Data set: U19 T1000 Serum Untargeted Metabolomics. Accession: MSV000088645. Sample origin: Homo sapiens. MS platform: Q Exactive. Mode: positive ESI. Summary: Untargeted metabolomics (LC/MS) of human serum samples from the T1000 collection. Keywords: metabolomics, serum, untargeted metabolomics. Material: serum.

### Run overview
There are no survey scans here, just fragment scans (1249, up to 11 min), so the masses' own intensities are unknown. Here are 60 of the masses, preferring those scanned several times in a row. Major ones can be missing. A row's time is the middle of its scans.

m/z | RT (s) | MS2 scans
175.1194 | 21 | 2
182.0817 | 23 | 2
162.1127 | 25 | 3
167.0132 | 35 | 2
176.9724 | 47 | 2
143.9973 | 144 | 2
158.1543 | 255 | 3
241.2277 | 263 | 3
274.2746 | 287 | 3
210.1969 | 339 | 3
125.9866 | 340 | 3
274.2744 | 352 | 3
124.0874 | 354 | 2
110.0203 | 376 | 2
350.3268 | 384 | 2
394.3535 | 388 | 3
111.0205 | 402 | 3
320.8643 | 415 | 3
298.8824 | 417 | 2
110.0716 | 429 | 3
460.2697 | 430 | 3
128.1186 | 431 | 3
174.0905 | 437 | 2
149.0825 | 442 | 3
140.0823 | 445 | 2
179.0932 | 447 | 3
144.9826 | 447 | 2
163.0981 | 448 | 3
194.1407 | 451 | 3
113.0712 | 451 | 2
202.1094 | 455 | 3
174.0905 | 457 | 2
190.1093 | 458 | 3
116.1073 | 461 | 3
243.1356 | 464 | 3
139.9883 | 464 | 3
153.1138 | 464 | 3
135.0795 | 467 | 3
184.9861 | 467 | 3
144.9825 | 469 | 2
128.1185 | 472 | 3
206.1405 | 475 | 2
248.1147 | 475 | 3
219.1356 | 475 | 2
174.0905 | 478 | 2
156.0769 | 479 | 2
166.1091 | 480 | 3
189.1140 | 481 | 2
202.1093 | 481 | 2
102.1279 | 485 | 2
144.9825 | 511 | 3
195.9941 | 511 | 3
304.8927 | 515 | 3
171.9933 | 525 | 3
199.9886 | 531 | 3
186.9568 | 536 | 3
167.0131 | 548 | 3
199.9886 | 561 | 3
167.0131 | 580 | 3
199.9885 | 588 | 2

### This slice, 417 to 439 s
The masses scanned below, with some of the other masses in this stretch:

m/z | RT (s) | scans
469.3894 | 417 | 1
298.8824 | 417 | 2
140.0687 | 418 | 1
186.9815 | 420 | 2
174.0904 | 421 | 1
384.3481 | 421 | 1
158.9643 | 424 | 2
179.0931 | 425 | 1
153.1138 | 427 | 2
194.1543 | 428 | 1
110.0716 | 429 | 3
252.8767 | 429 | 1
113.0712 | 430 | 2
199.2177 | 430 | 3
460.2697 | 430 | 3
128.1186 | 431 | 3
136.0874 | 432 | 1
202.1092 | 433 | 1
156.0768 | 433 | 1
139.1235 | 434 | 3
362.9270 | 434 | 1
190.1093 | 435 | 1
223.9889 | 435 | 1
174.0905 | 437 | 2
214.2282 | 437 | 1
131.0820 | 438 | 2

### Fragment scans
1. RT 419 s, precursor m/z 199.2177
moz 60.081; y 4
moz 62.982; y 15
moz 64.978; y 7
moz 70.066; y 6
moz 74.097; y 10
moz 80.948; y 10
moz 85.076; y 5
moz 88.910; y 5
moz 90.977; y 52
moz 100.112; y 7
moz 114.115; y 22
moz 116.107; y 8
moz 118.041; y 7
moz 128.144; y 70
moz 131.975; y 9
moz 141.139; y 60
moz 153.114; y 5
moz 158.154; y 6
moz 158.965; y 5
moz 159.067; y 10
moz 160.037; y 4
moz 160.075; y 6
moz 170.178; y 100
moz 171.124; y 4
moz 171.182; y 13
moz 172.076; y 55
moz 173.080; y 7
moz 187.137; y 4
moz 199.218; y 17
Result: By mass alone: 141.139 C8H17N2+, 128.144 C8H18N+, 100.112 C6H14N+, 85.076 C4H9N2+, 74.097 C4H12N+, 70.066 C4H8N+. Ranked ion formulas (unconfirmed): C12H27N2+, score 0.17.

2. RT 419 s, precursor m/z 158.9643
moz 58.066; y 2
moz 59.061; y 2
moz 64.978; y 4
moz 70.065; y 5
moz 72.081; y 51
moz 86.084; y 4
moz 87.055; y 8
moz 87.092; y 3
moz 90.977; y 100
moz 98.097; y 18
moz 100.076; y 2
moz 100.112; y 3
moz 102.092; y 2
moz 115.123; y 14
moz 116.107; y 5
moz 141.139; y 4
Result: No annotation.

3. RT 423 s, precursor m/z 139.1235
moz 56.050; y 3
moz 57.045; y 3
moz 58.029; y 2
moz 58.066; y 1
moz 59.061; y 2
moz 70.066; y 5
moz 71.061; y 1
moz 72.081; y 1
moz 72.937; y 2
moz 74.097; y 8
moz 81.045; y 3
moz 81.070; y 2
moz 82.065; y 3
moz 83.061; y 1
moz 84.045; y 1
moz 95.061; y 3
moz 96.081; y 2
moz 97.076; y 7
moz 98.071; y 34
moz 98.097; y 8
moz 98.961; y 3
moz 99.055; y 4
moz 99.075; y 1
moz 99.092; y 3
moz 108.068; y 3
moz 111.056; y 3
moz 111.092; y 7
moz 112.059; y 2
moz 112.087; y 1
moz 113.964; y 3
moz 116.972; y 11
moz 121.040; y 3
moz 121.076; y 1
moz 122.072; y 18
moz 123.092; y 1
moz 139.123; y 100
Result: Tentative composition C8H15N2+. This spectrum alone may not be enough to confirm it.

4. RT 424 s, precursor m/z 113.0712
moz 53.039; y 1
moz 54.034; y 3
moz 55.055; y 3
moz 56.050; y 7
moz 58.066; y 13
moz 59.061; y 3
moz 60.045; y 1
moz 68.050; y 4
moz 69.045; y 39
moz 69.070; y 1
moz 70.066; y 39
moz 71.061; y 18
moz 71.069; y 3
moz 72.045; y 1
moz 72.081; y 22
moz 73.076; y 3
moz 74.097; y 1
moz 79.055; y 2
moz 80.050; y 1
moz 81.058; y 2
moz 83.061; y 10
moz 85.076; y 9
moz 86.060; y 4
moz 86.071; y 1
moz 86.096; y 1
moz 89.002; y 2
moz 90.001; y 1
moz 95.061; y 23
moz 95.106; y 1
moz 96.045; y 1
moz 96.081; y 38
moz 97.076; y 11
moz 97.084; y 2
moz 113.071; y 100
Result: Likely formula C5H8N2O ([M+H]+, ion C5H9N2O+). (p = 0.82).
Peak formulas, by exact mass:
- m/z 113.071 C5H9N2O+ (precursor)
- m/z 95.061 C5H7N2+ (H2O lost)
- m/z 86.060 C4H8NO+ (HCN lost)
- m/z 85.076 C4H9N2+ (CO lost)
- m/z 83.061 C4H7N2+ (CH2O lost)
- m/z 71.061 C3H7N2+ (C2H2O lost)
- m/z 70.066 C4H8N+ (HNCO lost)
- m/z 69.045 C3H5N2+ (C2H4O lost)
- m/z 68.050 C4H6N+ (CH3NO lost)
- m/z 59.061 C2H7N2+ (C3H2O lost)
- m/z 58.066 C3H8N+ (C2HNO lost)
- m/z 56.050 C3H6N+ (C2H3NO lost)
- m/z 55.055 C4H7+ (CH2N2O lost)
- m/z 54.034 C3H4N+ (C2H5NO lost)
Candidates for C5H8N2O [M+H]+, with the chance of each:
- OCCn1ccnc1 (23%)
- not listed (77%)

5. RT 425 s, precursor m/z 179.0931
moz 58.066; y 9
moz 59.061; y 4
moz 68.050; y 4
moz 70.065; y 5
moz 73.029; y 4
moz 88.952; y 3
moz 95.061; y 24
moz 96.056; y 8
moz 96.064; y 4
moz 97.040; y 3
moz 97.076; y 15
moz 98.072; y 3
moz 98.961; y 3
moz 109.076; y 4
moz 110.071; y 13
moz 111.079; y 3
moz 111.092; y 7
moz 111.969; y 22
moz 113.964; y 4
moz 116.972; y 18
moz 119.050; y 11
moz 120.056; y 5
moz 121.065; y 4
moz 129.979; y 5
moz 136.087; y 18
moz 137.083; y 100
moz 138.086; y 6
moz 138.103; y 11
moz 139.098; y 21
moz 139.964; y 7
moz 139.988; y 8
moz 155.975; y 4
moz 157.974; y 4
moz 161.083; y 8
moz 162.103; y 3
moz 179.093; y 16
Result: Likely formula C8H10N4O ([M+H]+, ion C8H11N4O+). (p = 0.81).
Peak formulas, by exact mass:
- m/z 179.093 C8H11N4O+ (precursor)
- m/z 161.083 C8H9N4+ (H2O lost)
- m/z 137.083 C6H9N4+ (C2H2O lost)
- m/z 136.087 C7H10N3+ (HNCO lost)
- m/z 120.056 C6H6N3+ (C2H5NO lost)
- m/z 111.092 C6H11N2+ (C2N2O lost)
- m/z 110.071 C5H8N3+ (C3H3NO lost)
- m/z 109.076 C6H9N2+ (C2H2N2O lost)
- m/z 97.076 C5H9N2+ (C3H2N2O lost)
- m/z 96.056 C4H6N3+ (C4H5NO lost)
- m/z 95.061 C5H7N2+ (C3H4N2O lost)
- m/z 70.065 C4H8N+
- m/z 68.050 C4H6N+
- m/z 59.061 C2H7N2+
- m/z 58.066 C3H8N+

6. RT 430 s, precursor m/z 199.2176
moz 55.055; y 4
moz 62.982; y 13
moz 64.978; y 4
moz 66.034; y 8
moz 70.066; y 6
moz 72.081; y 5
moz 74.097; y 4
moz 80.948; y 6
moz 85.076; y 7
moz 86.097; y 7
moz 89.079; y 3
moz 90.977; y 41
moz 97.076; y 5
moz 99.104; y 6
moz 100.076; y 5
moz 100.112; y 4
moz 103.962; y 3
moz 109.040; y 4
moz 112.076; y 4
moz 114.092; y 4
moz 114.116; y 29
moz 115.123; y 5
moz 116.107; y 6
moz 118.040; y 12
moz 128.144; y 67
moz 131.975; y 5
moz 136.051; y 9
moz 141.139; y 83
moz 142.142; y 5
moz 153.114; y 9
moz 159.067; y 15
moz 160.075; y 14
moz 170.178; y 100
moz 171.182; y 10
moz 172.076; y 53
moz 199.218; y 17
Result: By mass alone: 141.139 C8H17N2+, 128.144 C8H18N+, 115.123 C6H15N2+, 86.097 C5H12N+, 85.076 C4H9N2+, 70.066 C4H8N+. Ranked ion formulas (unconfirmed): C12H27N2+, score 0.17.

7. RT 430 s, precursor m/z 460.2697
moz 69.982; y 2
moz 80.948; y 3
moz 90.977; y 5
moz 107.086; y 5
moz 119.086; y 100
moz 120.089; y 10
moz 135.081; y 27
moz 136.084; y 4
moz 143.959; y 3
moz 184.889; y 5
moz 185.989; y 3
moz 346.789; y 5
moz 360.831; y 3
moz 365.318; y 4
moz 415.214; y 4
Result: Tentative composition C26H38NO6+. This scan alone may not settle the call. (p = 0.70).
Peak formulas, by exact mass:
- m/z 415.214 C24H31O6+ (C2H7N lost)
- m/z 135.081 C9H11O+
- m/z 119.086 C9H11+
- m/z 107.086 C8H11+

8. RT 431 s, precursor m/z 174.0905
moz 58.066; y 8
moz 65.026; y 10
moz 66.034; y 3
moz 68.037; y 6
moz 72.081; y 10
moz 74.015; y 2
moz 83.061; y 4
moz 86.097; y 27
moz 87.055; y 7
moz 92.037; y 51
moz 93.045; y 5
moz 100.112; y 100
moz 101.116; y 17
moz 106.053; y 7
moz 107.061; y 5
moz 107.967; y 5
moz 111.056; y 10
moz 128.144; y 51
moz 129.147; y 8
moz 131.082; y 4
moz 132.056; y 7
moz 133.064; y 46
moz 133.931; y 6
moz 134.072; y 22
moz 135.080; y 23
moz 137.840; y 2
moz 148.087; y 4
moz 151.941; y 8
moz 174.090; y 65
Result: By mass alone: 134.072 C7H8N3+, 132.056 C7H6N3+, 100.112 C6H14N+, 86.097 C5H12N+, 72.081 C4H10N+, 58.066 C3H8N+. Possible markers: 86.097 (leucine or isoleucine immonium).

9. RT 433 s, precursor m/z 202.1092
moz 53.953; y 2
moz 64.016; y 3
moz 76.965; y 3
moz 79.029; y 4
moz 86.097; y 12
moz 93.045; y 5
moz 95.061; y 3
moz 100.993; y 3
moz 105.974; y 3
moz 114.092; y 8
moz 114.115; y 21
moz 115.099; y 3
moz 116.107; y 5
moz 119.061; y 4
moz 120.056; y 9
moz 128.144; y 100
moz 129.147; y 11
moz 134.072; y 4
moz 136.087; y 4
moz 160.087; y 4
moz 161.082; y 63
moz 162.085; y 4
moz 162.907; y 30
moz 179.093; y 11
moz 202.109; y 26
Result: Ion formula C10H12N5+; adduct and structure open. This scan alone may not settle the call. Some main peaks are unassigned, so the spectrum may be mixed.

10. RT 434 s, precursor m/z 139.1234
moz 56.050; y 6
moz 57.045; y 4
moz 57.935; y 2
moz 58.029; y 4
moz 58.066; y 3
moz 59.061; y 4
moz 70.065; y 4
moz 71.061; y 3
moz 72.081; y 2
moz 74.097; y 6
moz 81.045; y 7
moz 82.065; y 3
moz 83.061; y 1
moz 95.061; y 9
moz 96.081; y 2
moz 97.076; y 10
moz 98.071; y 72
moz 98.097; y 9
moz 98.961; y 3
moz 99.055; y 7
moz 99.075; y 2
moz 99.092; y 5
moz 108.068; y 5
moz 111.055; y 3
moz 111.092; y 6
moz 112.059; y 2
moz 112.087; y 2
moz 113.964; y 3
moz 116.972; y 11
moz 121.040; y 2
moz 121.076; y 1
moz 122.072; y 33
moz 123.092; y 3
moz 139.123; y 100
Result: Tentative composition C8H15N2+. This spectrum alone may not be enough to confirm it. Some main peaks are unassigned, so the spectrum may be mixed.

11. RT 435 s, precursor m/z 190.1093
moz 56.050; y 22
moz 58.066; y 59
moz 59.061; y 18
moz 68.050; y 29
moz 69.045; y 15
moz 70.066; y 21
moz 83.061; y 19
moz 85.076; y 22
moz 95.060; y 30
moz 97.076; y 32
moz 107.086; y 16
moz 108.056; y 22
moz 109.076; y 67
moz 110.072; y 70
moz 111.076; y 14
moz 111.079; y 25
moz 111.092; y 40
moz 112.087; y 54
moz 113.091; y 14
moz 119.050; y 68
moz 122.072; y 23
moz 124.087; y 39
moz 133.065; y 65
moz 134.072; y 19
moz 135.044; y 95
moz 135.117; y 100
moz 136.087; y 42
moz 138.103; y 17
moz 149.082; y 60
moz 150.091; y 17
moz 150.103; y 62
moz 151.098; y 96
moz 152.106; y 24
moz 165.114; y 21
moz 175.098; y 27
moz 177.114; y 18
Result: Ion formula C9H12N5+; adduct and structure open. This scan alone may not settle the call. (p = 0.97).
Peak formulas, by exact mass:
- m/z 151.098 C7H11N4+ (C2HN lost)
- m/z 150.103 C8H12N3+ (CN2 lost)
- m/z 150.091 C7H10N4+•
- m/z 149.082 C7H9N4+ (C2H3N lost)
- m/z 136.087 C7H10N3+ (C2H2N2 lost)
- m/z 134.072 C7H8N3+ (C2H4N2 lost)
- m/z 124.087 C6H10N3+ (C3H2N2 lost)
- m/z 122.072 C6H8N3+ (C3H4N2 lost)
- m/z 112.087 C5H10N3+ (C4H2N2 lost)
- m/z 110.072 C5H8N3+ (C4H4N2 lost)
- m/z 109.076 C6H9N2+ (C3H3N3 lost)
- m/z 108.056 C5H6N3+ (C4H6N2 lost)
- m/z 97.076 C5H9N2+ (C4H3N3 lost)
- m/z 95.060 C5H7N2+ (C4H5N3 lost)
- m/z 85.076 C4H9N2+
- m/z 83.061 C4H7N2+
- m/z 70.066 C4H8N+
- m/z 69.045 C3H5N2+
- m/z 68.050 C4H6N+
- m/z 59.061 C2H7N2+
- m/z 58.066 C3H8N+
- m/z 56.050 C3H6N+

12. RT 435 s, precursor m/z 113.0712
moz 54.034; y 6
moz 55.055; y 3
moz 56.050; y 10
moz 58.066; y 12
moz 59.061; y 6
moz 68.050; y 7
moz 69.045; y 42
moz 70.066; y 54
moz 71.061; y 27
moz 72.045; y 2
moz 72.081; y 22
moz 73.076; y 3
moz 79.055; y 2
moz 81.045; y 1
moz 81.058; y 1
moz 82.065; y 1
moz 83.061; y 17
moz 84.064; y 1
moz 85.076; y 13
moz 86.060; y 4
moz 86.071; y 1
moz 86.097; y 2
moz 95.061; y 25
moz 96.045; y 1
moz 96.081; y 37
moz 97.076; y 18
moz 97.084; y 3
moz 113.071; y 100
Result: Likely formula C5H8N2O ([M+H]+, ion C5H9N2O+). (p = 0.82).
Peak formulas, by exact mass:
- m/z 113.071 C5H9N2O+ (precursor)
- m/z 95.061 C5H7N2+ (H2O lost)
- m/z 86.060 C4H8NO+ (HCN lost)
- m/z 85.076 C4H9N2+ (CO lost)
- m/z 83.061 C4H7N2+ (CH2O lost)
- m/z 72.045 C3H6NO+ (C2H3N lost)
- m/z 71.061 C3H7N2+ (C2H2O lost)
- m/z 70.066 C4H8N+ (HNCO lost)
- m/z 69.045 C3H5N2+ (C2H4O lost)
- m/z 68.050 C4H6N+ (CH3NO lost)
- m/z 59.061 C2H7N2+ (C3H2O lost)
- m/z 58.066 C3H8N+ (C2HNO lost)
- m/z 56.050 C3H6N+ (C2H3NO lost)
- m/z 55.055 C4H7+ (CH2N2O lost)
- m/z 54.034 C3H4N+ (C2H5NO lost)
Candidates for C5H8N2O [M+H]+, with the chance of each:
- OCCn1ccnc1 (23%)
- not listed (77%)

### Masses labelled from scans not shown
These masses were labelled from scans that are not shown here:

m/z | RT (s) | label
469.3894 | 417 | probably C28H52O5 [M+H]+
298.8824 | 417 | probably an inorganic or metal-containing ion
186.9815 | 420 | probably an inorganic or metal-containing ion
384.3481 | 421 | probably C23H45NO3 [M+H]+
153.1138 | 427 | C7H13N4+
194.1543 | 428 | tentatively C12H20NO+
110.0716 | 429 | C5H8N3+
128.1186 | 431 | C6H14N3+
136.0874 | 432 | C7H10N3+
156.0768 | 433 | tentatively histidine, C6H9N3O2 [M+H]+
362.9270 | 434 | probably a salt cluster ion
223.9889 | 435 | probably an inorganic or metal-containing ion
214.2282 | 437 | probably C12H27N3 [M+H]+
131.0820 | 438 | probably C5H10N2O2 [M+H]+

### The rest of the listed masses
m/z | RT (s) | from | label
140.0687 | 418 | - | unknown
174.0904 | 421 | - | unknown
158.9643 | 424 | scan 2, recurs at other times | unknown (perhaps background, or a peak's tail)
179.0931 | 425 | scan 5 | probably C8H10N4O [M+H]+
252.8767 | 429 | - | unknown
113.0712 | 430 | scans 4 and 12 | probably C5H8N2O [M+H]+
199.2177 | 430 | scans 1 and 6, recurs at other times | unknown (perhaps background, or a peak's tail)
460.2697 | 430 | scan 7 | tentatively C26H38NO6+
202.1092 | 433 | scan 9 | probably C10H12N5+ (the spectrum may be mixed)
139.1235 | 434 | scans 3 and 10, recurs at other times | tentatively C8H15N2+ (perhaps background, or a peak's tail)
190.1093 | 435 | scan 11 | probably C9H12N5+
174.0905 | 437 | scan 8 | unknown